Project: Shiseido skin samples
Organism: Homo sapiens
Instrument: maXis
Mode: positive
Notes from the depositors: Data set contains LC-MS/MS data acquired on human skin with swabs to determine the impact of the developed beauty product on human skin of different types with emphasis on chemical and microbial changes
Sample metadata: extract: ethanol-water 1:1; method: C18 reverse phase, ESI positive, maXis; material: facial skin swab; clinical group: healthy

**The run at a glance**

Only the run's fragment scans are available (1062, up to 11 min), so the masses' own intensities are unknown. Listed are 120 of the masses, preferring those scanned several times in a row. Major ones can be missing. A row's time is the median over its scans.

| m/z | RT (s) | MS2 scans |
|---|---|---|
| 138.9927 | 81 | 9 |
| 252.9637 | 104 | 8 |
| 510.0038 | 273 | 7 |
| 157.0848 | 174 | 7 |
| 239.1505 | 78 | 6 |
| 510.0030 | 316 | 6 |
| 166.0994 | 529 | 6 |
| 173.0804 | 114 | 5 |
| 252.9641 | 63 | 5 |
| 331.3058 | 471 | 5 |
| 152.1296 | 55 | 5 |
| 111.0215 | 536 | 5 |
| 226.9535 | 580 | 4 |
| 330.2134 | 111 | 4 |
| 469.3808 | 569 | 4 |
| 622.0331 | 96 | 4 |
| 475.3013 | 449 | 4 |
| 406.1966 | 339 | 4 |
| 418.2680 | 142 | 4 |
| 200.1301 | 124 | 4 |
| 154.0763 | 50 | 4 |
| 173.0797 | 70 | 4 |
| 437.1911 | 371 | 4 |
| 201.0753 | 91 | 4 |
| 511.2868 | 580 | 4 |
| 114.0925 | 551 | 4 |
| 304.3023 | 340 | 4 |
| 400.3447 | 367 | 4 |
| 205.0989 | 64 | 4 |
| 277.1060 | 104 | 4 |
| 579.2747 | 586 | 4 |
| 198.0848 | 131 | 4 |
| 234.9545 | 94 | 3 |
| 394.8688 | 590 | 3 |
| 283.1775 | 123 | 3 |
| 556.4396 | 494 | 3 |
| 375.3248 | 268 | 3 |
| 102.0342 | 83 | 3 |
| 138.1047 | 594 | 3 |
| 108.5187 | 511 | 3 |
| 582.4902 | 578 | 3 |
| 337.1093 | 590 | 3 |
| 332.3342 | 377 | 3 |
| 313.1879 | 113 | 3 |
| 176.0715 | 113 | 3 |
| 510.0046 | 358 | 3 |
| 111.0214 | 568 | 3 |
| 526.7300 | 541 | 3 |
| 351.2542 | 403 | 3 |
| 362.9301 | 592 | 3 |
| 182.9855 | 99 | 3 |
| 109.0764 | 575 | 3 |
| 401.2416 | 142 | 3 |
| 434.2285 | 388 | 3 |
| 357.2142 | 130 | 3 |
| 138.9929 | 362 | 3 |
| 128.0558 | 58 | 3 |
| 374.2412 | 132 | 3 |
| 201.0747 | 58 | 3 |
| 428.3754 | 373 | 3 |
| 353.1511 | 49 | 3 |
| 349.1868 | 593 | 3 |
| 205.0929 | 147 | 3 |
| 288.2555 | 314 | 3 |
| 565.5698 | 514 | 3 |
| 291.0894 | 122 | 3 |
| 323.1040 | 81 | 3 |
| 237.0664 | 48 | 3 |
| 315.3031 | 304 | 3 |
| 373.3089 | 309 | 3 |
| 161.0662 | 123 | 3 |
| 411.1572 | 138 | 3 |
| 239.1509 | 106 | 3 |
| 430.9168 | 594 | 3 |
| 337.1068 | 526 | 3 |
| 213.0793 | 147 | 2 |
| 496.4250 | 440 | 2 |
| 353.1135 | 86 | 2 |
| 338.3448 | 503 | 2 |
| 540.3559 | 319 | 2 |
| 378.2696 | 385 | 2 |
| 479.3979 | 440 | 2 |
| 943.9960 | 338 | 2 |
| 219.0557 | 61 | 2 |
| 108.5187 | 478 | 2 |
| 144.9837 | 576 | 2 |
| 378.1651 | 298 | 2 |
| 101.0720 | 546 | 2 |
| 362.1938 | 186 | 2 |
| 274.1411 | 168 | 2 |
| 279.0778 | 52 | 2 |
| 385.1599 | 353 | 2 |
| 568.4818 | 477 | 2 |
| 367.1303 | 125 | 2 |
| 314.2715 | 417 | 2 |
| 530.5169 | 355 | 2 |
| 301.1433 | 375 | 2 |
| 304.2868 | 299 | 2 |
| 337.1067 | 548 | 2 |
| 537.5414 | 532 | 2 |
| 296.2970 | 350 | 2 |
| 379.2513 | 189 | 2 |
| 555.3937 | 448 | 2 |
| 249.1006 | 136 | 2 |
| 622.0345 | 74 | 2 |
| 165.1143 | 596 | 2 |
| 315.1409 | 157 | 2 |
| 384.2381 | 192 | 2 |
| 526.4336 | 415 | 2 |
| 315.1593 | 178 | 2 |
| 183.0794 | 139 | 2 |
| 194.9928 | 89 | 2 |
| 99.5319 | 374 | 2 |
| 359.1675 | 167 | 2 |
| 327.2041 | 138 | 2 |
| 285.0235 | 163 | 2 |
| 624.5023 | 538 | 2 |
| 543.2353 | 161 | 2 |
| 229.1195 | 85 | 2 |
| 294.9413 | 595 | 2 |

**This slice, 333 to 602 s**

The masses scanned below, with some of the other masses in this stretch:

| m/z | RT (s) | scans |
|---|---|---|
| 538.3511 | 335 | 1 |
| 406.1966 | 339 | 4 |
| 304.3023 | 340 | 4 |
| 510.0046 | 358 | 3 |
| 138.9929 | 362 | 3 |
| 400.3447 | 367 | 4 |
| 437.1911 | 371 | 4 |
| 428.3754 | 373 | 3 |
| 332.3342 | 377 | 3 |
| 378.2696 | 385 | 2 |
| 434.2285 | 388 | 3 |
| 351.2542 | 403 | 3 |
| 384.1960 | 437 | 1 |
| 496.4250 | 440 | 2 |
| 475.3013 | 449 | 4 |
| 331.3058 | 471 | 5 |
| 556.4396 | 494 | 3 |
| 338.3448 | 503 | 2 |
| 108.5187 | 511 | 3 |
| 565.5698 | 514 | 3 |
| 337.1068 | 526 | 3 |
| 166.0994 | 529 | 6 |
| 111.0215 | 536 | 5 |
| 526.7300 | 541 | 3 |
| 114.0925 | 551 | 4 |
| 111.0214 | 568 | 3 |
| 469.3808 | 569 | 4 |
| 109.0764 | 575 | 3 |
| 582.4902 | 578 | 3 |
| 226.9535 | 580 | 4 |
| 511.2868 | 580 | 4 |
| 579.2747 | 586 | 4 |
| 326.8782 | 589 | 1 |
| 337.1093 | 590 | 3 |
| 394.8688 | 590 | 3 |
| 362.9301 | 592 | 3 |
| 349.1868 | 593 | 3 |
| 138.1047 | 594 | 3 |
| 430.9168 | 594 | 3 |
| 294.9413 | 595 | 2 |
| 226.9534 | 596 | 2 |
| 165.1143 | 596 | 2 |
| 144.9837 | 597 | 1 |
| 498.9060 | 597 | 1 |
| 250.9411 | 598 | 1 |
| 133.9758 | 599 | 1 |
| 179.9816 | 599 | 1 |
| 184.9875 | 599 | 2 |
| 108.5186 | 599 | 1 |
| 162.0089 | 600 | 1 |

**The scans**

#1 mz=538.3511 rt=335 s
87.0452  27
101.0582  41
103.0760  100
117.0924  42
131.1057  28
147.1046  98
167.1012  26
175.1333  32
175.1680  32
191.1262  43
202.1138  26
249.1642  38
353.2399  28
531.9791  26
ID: Low-mass fragments fit 87.0452 C4H7O2+. Formula: undetermined. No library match.

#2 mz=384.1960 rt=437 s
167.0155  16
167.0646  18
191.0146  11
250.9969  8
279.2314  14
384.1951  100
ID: The ion is C24H27NNaO2+. Another ion of the same compound would help confirm this.

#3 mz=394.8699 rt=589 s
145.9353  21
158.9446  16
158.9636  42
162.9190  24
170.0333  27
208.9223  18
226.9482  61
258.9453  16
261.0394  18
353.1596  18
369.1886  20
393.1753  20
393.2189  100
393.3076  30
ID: Reads as inorganic or metal-containing ion. A better scan would help confirm this.

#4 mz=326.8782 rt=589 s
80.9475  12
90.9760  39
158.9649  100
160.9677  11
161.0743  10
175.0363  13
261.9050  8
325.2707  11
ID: Reads as salt cluster ion (C2H4O4Cl2F3Na3K+). A better scan would help confirm this.

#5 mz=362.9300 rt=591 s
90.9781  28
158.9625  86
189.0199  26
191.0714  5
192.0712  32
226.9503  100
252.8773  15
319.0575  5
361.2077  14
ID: Reads as salt cluster ion. A better scan would help confirm this.

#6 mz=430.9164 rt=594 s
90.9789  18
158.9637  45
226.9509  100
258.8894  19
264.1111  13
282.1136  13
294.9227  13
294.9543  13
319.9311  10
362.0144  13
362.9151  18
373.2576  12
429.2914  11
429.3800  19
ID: Reads as salt cluster ion. A better scan would help confirm this.

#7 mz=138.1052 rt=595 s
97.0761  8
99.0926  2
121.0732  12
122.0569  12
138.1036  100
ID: Ion formula probably C7H12N3+.

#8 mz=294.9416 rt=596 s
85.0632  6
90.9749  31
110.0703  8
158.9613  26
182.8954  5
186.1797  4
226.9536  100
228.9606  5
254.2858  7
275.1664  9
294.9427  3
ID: Reads as salt cluster ion.

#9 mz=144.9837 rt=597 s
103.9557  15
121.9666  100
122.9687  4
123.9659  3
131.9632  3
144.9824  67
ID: Ion formula probably C5H2N2NaS+. A better scan would help confirm this. Much of the strong signal is not assigned to this ion.

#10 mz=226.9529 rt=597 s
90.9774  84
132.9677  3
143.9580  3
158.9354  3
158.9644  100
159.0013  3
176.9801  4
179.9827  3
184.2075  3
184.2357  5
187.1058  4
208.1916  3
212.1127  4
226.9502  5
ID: Reads as salt cluster ion.

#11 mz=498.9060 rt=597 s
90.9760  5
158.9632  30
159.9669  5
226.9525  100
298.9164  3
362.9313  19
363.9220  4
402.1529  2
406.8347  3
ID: Reads as inorganic or metal-containing ion.

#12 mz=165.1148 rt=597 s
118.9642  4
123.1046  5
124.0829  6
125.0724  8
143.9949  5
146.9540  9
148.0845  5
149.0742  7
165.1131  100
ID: Ion formula probably C8H13N4+. A better scan would help confirm this.

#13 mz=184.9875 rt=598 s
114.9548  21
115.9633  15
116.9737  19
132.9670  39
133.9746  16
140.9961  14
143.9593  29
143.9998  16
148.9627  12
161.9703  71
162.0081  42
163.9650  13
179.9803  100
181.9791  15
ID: Reads as inorganic or metal-containing ion.

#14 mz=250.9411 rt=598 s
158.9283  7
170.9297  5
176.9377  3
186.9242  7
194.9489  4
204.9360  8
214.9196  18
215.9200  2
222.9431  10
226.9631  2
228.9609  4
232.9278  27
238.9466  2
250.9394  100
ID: Reads as inorganic or metal-containing ion.

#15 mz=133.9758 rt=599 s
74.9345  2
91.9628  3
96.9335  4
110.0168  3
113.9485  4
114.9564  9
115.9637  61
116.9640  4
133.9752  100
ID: Reads as inorganic or metal-containing ion. A better scan would help confirm this.

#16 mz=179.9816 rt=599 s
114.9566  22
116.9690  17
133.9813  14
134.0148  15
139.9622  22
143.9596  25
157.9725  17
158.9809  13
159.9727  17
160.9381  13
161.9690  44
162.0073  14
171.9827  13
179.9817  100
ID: Mass differences fit 2 H2O to 143.9596. Formula: undetermined. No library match.

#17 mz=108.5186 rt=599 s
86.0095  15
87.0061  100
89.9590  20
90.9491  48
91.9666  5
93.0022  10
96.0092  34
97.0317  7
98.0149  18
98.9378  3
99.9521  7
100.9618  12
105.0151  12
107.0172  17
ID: Formula: undetermined. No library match.

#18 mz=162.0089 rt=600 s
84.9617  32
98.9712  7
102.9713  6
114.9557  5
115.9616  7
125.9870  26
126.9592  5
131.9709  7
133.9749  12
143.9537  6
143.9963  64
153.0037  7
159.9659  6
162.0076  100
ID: Reads as inorganic or metal-containing ion. A better scan would help confirm this.

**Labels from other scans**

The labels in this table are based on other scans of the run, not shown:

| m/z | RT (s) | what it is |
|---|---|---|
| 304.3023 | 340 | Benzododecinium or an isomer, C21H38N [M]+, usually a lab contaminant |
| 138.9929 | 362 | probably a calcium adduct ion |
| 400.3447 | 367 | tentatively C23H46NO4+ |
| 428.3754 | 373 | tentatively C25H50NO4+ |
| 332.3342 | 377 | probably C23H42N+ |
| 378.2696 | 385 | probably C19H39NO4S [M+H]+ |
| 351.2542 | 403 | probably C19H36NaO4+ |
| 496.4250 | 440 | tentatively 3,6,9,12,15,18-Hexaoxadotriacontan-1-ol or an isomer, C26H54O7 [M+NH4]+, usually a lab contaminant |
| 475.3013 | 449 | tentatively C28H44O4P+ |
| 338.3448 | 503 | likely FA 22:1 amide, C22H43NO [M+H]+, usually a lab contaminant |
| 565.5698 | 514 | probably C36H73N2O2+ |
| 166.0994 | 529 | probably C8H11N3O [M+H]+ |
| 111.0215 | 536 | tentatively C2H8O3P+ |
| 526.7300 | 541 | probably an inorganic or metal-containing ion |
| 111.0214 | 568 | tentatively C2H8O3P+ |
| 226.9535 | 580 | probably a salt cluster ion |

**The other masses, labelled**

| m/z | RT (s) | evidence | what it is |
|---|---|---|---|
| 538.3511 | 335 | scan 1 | not assigned |
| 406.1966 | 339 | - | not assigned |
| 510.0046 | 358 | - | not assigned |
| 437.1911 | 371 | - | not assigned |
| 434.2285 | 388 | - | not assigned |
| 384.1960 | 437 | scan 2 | probably C24H27NNaO2+ |
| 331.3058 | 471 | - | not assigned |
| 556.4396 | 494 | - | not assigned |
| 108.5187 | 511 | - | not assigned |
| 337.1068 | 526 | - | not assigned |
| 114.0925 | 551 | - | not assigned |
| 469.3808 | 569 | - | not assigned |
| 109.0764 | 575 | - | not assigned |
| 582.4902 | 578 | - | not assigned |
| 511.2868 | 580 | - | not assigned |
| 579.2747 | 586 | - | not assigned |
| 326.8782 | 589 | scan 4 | probably a salt cluster ion |
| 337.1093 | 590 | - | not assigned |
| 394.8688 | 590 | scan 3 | probably an inorganic or metal-containing ion |
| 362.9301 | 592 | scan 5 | probably a salt cluster ion |
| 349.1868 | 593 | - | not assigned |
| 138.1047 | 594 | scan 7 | tentatively C7H12N3+ |
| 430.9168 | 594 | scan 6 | probably a salt cluster ion |
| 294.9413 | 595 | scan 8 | probably a salt cluster ion |
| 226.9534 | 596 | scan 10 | probably a salt cluster ion |
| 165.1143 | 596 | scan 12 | tentatively C8H13N4+ |
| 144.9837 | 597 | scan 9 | tentatively C5H2N2NaS+ (the spectrum may be mixed) |
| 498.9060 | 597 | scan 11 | probably an inorganic or metal-containing ion |
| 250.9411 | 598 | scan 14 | probably an inorganic or metal-containing ion |
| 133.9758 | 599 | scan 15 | probably an inorganic or metal-containing ion |
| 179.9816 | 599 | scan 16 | not assigned |
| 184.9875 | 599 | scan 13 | probably an inorganic or metal-containing ion |
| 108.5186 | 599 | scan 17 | not assigned |
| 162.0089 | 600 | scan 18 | probably an inorganic or metal-containing ion |